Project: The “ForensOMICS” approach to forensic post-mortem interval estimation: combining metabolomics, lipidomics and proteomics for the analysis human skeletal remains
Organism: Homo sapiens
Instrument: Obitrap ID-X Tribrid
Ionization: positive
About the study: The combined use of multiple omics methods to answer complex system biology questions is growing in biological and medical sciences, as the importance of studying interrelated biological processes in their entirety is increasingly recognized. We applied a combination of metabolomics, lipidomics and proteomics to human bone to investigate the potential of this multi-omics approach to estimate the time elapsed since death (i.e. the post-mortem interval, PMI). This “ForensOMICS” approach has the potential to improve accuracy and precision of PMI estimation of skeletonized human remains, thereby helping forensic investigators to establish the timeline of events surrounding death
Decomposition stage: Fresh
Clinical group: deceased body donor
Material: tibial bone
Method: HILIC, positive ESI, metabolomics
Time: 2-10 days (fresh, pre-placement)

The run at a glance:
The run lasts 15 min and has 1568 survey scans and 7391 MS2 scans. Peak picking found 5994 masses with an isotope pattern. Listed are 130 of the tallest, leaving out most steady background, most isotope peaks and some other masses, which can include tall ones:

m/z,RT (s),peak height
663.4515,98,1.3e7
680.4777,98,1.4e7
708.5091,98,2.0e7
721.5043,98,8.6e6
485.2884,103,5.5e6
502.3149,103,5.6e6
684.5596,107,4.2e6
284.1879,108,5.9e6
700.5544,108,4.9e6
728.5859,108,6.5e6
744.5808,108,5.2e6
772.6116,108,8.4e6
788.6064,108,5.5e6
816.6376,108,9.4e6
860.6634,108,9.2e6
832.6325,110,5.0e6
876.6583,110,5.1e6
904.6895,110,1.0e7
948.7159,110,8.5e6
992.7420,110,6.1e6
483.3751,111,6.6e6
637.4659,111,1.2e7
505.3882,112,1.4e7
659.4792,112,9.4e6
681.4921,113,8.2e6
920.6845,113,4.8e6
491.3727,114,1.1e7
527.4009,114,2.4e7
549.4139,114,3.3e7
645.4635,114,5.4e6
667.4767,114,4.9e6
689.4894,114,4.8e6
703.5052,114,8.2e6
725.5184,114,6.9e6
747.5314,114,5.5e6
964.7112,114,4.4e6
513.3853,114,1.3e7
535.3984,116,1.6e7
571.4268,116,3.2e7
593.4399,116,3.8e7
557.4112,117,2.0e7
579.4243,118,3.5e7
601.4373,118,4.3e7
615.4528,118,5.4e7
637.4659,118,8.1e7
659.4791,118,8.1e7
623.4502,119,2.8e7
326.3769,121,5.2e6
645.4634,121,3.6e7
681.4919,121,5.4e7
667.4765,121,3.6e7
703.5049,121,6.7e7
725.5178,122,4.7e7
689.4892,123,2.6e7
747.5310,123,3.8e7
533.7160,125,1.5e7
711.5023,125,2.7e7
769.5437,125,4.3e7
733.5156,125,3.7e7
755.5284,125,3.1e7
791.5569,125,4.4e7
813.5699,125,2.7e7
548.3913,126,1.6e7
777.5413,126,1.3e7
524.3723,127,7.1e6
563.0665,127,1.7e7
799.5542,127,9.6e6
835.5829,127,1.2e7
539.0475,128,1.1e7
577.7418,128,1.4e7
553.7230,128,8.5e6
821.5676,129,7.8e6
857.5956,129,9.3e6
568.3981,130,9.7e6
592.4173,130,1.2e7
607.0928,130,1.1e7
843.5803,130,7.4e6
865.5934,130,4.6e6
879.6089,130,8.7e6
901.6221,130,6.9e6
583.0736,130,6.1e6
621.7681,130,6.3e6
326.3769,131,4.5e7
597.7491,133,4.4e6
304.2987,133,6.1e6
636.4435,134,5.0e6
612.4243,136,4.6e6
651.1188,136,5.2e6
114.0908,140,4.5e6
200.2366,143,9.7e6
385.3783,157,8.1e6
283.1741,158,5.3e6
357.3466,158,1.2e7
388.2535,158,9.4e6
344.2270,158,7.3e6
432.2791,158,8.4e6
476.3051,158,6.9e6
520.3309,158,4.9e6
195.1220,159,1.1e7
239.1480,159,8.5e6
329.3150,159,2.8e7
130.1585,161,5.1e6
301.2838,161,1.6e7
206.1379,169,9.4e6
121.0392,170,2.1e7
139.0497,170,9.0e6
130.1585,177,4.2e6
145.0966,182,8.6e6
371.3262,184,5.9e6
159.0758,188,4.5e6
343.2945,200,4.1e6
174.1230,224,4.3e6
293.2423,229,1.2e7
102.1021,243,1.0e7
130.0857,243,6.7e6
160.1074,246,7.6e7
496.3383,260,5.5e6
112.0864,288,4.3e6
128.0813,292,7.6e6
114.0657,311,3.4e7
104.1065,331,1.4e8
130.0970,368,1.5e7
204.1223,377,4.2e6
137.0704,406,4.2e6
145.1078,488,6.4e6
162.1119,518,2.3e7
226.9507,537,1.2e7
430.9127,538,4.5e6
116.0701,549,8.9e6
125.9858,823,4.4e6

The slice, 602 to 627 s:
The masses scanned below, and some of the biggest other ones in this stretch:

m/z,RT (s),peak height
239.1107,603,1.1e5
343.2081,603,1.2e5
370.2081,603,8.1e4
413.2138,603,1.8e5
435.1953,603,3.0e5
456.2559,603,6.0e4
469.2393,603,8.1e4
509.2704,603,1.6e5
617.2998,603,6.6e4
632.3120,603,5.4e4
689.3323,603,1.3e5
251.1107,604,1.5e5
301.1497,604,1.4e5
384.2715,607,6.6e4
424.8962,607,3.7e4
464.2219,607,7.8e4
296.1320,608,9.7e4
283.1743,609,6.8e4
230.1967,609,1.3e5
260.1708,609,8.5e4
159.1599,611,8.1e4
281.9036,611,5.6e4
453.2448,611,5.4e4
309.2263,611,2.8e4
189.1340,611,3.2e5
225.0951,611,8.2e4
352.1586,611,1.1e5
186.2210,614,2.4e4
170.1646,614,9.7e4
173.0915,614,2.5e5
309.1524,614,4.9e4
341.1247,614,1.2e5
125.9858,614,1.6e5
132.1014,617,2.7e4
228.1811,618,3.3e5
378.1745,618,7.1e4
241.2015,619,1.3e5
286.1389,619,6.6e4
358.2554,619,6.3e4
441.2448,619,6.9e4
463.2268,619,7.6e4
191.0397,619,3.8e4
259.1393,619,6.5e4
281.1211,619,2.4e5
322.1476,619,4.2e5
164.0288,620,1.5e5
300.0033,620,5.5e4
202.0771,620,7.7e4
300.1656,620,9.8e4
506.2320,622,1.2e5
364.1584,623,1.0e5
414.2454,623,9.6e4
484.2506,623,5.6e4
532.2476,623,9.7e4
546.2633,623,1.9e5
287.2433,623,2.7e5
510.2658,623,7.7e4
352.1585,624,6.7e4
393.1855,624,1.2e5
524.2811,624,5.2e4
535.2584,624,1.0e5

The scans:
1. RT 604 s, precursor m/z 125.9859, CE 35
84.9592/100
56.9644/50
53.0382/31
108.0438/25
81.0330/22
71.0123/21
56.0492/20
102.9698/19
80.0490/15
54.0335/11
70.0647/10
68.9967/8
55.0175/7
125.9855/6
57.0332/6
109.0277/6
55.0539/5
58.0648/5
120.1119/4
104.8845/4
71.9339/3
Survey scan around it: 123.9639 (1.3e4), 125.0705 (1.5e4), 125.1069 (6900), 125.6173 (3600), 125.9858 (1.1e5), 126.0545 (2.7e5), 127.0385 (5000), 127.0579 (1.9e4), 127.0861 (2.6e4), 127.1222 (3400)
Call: Formula: undetermined. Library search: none. The spectrum may be mixed.

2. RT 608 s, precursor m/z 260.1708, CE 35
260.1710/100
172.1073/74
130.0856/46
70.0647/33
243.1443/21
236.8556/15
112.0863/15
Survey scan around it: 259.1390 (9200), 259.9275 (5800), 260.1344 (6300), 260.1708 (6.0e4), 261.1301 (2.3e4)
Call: Likely formula C10H21N5O3 ([M+H]+, ion C10H22N5O3+). (p = 0.82). Likely class: Carboxylic acids and derivatives.
Annotated peaks:
70.0647 C4H8N+
112.0863 C5H10N3+
130.0856 C6H12NO2+
172.1073 C7H14N3O2+ (loss of C3H8N2O)
243.1443 C10H19N4O3+ (loss of NH3)
260.1710 precursor

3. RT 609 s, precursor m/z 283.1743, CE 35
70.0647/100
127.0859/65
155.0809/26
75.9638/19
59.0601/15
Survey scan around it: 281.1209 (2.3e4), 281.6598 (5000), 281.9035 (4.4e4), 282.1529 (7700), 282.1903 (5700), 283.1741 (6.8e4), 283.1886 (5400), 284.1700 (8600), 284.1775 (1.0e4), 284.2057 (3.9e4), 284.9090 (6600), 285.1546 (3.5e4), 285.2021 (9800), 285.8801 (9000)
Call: Formula: undetermined. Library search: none.

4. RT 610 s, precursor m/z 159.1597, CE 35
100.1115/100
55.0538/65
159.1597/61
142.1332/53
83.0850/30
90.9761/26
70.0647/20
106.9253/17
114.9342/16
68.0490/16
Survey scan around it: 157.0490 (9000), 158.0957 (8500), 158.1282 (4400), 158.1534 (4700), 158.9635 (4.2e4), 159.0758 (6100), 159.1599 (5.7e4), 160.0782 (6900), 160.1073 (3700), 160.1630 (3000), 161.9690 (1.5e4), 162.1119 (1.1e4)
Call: Likely formula C7H18N4 ([M+H]+, ion C7H19N4+). (p = 0.96). Likely class: Organonitrogen compounds.
Annotated peaks:
55.0538 C4H7+
68.0490 C4H6N+
70.0647 C4H8N+ (loss of C3H11N3)
100.1115 C6H14N+ (loss of CH5N3)
142.1332 C7H16N3+ (loss of NH3)
159.1597 precursor
Ranked candidates for C7H18N4 [M+H]+:
2-(6-aminohexyl)guanidine, NCCCCCCN=C(N)N 0.32
2-(5-aminohexyl)guanidine, CC(N)CCCCN=C(N)N 0.03
something else 0.65

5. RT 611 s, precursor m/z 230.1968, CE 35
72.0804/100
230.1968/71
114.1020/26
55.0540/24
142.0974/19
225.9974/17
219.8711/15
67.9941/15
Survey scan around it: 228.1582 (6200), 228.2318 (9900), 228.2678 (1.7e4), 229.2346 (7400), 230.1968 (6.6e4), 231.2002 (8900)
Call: Likely formula C10H23N5O ([M+H]+, ion C10H24N5O+). (p = 0.96). Likely class: Carboxylic acids and derivatives.
Annotated peaks:
55.0540 C4H7+
72.0804 C4H10N+
114.1020 C5H12N3+
142.0974 C6H12N3O+ (loss of C4H12N2)
230.1968 precursor
Ranked candidates for C10H23N5O [M+H]+:
CC(C)C(N)C(=O)NCCCCNC(=N)N (in silico) 0.15
CC(C)C(NC(=O)C(N)CCCN)C(=N)N 0.04
N=C(NCCCCN)NCCCCNC=O (in silico) 0.03
something else 0.78

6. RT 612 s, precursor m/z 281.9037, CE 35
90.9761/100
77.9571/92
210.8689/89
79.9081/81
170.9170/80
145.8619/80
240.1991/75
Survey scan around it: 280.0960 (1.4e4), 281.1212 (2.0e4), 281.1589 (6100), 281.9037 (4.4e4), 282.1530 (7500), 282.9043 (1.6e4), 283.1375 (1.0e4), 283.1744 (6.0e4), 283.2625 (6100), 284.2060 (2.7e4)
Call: Likely inorganic or metal-containing ion. (p = 0.65)

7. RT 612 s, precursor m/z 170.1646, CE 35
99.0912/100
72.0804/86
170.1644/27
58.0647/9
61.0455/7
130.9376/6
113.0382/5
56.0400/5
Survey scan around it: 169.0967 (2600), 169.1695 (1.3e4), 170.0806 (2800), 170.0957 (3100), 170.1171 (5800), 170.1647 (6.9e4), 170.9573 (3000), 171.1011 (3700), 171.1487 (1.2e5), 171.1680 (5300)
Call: Likely formula C9H19N3 ([M+H]+, ion C9H20N3+). (p = 0.86).
Annotated peaks:
58.0647 C3H8N+
72.0804 C4H10N+ (loss of C5H10N2)
99.0912 C5H11N2+ (loss of C4H9N)
170.1644 precursor

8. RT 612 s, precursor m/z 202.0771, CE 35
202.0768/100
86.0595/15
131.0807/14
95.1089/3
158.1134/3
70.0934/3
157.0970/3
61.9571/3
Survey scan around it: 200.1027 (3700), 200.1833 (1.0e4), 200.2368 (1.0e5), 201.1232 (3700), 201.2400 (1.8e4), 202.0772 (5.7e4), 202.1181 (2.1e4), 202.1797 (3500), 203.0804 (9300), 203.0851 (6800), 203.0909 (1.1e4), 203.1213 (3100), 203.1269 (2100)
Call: Formula: undetermined. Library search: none.

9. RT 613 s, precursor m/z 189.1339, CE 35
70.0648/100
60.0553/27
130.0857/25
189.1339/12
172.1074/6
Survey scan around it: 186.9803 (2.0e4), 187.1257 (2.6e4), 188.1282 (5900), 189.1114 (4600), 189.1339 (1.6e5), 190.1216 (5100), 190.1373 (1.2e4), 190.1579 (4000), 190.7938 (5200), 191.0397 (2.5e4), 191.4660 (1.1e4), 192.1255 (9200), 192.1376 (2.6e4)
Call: Likely Arginine methyl ester, COC(=O)C(N)CCCN=C(N)N or a close isomer (C7H16N4O2, [M+H]+). (p = 0.82). Likely class: Carboxylic acids and derivatives.
Annotated peaks:
70.0648 C4H8N+
130.0857 C6H12NO2+ (loss of CH5N3)
172.1074 C7H14N3O2+ (loss of NH3)
189.1339 precursor

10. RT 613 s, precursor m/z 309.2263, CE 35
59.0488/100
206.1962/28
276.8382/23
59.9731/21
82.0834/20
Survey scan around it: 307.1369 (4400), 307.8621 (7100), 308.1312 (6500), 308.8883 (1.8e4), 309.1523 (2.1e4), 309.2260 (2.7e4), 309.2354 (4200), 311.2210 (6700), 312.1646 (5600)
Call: Tentatively PPG (5), CC(O)COC(C)COC(C)COC(C)COC(C)CO (C15H32O6, [M+H]+). A better scan would help confirm this. (p = 0.60) The spectrum may be mixed.
Annotated peaks:
59.0488 C3H7O+
Ranked candidates for C15H32O6 [M+H]+:
PPG (5), CC(O)COC(C)COC(C)COC(C)COC(C)CO 0.60
something else 0.40

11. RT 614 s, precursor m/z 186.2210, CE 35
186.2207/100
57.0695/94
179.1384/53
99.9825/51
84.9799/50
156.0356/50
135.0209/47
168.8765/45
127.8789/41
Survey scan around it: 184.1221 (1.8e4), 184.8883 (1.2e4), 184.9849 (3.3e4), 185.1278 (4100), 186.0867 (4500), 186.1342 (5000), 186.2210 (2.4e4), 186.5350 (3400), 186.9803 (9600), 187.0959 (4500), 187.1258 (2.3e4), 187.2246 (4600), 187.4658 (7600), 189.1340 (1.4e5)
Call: Tentative composition C12H28N+. Much of the strong signal is not assigned to this ion.

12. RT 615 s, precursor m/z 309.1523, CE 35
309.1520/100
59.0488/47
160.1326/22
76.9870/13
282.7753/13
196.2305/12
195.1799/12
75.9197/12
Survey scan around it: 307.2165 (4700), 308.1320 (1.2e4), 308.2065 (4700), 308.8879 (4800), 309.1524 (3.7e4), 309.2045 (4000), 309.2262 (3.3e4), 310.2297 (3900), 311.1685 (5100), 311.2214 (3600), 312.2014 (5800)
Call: Tentative composition C12H22N4NaO4+. Another ion of the same compound would help confirm this. (p = 0.90) The spectrum may be mixed.
Annotated peaks:
59.0488 C3H7O+
160.1326 C8H18NO2+
309.1520 precursor

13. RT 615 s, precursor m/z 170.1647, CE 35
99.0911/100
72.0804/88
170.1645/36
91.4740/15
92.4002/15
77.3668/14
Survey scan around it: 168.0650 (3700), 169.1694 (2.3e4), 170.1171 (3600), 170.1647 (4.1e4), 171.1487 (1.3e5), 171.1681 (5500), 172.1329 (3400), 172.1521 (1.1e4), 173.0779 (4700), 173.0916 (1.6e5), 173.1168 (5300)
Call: Ion formula C9H20N3+; adduct and structure open. (p = 1.00).
Annotated peaks:
72.0804 C4H10N+ (loss of C5H10N2)
99.0911 C5H11N2+ (loss of C4H9N)
170.1645 precursor

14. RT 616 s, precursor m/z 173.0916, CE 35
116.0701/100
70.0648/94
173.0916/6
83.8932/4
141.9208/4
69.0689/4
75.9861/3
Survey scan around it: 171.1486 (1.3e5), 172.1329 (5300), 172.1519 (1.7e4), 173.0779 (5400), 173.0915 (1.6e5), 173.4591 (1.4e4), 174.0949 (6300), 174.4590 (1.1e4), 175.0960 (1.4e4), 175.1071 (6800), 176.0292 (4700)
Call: Ion formula C7H13N2O3+; adduct and structure open. (p = 1.00). Likely class: Carboxylic acids and derivatives. May be an in-source fragment.
Annotated peaks:
70.0648 C4H8N+
116.0701 C5H10NO2+ (loss of C2H3NO)
173.0916 precursor

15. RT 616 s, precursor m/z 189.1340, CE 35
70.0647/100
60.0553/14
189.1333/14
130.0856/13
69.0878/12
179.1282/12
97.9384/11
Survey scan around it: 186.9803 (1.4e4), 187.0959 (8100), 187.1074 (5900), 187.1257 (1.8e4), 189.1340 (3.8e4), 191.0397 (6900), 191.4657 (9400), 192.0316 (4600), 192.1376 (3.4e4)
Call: Likely formula C7H16N4O2 ([M+H]+, ion C7H17N4O2+). (p = 0.98). Likely class: Carboxylic acids and derivatives.
Annotated peaks:
70.0647 C4H8N+
130.0856 C6H12NO2+ (loss of CH5N3)
189.1333 precursor
Ranked candidates for C7H16N4O2 [M+H]+:
Arginine methyl ester, COC(=O)C(N)CCCN=C(N)N 0.22
something else 0.78

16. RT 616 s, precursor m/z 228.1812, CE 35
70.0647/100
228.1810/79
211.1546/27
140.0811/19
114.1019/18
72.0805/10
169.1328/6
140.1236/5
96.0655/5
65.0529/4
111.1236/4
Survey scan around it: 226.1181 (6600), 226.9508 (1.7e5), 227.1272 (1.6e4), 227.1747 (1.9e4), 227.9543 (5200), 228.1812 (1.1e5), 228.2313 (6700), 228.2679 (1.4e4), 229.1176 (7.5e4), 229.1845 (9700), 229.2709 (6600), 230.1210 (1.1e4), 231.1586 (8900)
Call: Likely formula C10H21N5O ([M+H]+, ion C10H22N5O+). (p = 0.98). Likely class: Carboxylic acids and derivatives.
Annotated peaks:
70.0647 C4H8N+
72.0805 C4H10N+
114.1019 C5H12N3+
140.0811 C6H10N3O+ (loss of C4H12N2)
169.1328 C9H17N2O+ (loss of CH5N3)
211.1546 C10H19N4O+ (loss of NH3)
228.1810 precursor
Ranked candidates for C10H21N5O [M+H]+:
N=C(N)NCCCCNC(=O)C1CCCN1 (in silico) 0.16
something else 0.84

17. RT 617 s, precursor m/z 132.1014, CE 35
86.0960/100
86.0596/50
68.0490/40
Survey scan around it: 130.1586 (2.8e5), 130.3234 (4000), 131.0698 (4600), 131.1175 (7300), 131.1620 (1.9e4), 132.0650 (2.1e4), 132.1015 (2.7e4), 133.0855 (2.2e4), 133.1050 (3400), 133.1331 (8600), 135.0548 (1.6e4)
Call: Tentatively Leucine, CC(C)CC(N)C(=O)O or a related isomer (C6H13NO2, [M+H]+). (p = 0.58). Likely class: Carboxylic acids and derivatives.
Annotated peaks:
68.0490 C4H6N+
86.0596 C4H8NO+ (loss of C2H6O)
86.0960 C5H12N+ (loss of CH2O2)

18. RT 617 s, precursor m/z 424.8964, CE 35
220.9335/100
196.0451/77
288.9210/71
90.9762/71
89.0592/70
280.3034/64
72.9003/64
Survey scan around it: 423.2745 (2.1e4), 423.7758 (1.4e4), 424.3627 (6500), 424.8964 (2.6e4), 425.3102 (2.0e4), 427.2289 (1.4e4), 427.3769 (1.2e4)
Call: Likely inorganic or metal-containing ion. A better scan would help confirm this. (p = 0.78) The spectrum may be mixed.

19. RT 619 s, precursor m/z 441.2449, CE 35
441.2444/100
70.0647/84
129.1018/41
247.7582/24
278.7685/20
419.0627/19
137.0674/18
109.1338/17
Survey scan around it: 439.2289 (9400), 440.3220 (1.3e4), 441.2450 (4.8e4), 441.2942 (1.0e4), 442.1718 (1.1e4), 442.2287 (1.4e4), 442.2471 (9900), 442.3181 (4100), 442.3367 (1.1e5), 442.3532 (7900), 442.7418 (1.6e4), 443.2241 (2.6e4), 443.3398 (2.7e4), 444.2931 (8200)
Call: Formula: undetermined. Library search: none.

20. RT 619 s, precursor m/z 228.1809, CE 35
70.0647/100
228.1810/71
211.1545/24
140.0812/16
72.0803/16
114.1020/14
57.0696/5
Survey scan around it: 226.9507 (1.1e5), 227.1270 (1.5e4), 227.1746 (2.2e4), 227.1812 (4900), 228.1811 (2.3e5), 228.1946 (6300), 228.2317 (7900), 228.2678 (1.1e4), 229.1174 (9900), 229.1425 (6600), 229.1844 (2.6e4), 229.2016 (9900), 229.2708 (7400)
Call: Likely formula C10H21N5O ([M+H]+, ion C10H22N5O+). (p = 0.98). Likely class: Carboxylic acids and derivatives.
Annotated peaks:
57.0696 C4H9+
70.0647 C4H8N+
72.0803 C4H10N+
114.1020 C5H12N3+
140.0812 C6H10N3O+ (loss of C4H12N2)
211.1545 C10H19N4O+ (loss of NH3)
228.1810 precursor
Ranked candidates for C10H21N5O [M+H]+:
N=C(N)NCCCCNC(=O)C1CCCN1 (in silico) 0.16
something else 0.84

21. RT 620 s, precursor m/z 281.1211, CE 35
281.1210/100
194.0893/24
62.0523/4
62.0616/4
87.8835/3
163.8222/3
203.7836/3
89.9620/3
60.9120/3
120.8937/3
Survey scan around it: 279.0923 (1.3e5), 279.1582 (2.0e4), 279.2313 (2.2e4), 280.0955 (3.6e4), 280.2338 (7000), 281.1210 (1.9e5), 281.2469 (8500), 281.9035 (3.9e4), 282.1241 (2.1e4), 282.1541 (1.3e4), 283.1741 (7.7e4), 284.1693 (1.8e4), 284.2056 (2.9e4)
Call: Tentative composition C10H18N4NaO4+. A better scan would help confirm this.

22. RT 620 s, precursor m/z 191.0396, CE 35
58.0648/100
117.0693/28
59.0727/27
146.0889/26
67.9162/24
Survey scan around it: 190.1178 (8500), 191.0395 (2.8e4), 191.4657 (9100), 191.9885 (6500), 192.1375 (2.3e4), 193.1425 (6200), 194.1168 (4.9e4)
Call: Formula: undetermined. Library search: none.

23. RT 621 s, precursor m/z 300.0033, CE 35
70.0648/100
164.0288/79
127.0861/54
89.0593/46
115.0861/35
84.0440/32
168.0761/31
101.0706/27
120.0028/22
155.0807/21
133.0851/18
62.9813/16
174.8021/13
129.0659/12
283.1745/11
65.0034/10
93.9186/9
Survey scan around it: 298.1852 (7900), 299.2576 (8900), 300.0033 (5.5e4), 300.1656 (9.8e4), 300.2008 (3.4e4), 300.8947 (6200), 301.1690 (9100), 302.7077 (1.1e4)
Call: Formula: undetermined. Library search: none. The spectrum may be mixed.

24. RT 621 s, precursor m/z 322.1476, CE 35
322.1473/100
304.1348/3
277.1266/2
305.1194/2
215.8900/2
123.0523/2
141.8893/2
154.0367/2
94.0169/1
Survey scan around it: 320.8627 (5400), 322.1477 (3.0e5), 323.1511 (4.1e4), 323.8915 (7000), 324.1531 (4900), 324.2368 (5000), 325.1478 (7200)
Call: Tentative composition C12H21N5NaO4+. A better scan would help confirm this.

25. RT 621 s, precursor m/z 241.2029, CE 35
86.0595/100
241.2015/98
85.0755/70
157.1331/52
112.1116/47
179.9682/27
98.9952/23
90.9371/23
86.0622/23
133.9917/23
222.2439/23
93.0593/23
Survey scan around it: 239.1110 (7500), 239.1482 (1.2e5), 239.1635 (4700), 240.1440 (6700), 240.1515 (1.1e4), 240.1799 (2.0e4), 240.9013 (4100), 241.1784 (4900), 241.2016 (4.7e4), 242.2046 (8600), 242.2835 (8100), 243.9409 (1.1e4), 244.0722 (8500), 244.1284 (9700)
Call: Formula: undetermined. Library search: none.

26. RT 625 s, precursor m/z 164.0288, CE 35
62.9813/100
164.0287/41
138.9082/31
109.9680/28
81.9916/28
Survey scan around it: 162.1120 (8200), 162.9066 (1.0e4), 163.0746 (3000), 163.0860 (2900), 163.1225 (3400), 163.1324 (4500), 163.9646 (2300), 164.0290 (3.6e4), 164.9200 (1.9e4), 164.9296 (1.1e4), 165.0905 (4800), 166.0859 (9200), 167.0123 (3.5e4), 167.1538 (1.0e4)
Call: Likely inorganic or metal-containing ion. (p = 0.65)

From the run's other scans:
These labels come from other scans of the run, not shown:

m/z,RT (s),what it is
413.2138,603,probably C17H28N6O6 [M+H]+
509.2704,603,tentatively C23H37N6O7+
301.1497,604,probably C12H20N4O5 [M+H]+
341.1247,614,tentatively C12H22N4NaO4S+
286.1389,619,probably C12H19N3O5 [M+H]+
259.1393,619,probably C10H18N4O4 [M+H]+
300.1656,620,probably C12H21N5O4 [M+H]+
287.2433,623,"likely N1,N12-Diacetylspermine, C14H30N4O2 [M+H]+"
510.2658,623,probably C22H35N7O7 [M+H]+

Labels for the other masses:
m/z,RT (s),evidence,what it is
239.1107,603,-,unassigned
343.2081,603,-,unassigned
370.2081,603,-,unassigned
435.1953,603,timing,probably [M+Na]+ of the molecule that gives 413.2138 (C17H28N6O6)
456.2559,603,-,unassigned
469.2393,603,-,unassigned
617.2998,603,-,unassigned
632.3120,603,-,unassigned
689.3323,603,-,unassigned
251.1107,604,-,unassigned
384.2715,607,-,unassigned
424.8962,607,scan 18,probably an inorganic or metal-containing ion
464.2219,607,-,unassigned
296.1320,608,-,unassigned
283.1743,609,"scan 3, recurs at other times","unassigned (perhaps background, or a peak's tail)"
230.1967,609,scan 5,probably C10H23N5O [M+H]+
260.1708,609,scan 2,probably C10H21N5O3 [M+H]+
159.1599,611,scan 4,probably C7H18N4 [M+H]+
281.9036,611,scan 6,probably an inorganic or metal-containing ion
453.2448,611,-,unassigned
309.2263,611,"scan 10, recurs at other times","tentatively PPG (5), C15H32O6 [M+H]+ (the spectrum may be mixed), usually a lab contaminant (perhaps background, or a peak's tail)"
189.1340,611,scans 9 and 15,"likely Arginine methyl ester or an isomer, C7H16N4O2 [M+H]+"
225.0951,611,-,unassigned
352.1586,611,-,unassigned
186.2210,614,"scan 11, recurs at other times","tentatively C12H28N+ (the spectrum may be mixed) (perhaps background, or a peak's tail)"
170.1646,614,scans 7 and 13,probably C9H19N3 [M+H]+
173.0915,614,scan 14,C7H13N2O3+
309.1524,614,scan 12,tentatively C12H22N4NaO4+ (the spectrum may be mixed)
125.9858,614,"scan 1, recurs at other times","unassigned (perhaps background, or a peak's tail)"
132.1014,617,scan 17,"tentatively Leucine or an isomer, C6H13NO2 [M+H]+"
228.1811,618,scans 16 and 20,probably C10H21N5O [M+H]+
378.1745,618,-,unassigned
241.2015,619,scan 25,unassigned
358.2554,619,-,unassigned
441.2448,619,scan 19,unassigned
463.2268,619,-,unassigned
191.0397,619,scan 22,unassigned
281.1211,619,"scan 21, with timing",probably [M+Na]+ of the molecule that gives 259.1393 (C10H18N4O4)
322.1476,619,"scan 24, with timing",probably [M+Na]+ of the molecule that gives 300.1656 (C12H21N5O4)
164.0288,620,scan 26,probably an inorganic or metal-containing ion
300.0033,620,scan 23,unassigned
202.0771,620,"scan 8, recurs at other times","unassigned (perhaps background, or a peak's tail)"
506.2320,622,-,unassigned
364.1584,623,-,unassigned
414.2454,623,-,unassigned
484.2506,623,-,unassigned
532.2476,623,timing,probably [M+Na]+ of the molecule that gives 510.2658 (C22H35N7O7)
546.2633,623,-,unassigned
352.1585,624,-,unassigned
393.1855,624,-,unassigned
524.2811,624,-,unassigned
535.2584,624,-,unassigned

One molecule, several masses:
- At 603 s, 2 masses probably come from one molecule, C17H28N6O6: 413.2138 [M+H]+ and 435.1953 [M+Na]+.
- At 619 s, 2 masses probably come from one molecule, C10H18N4O4: 259.1393 [M+H]+ and 281.1211 [M+Na]+.
- At 620 s, 2 masses probably come from one molecule, C12H21N5O4: 300.1656 [M+H]+ and 322.1476 [M+Na]+.
- At 623 s, 2 masses probably come from one molecule, C22H35N7O7: 510.2658 [M+H]+ and 532.2476 [M+Na]+.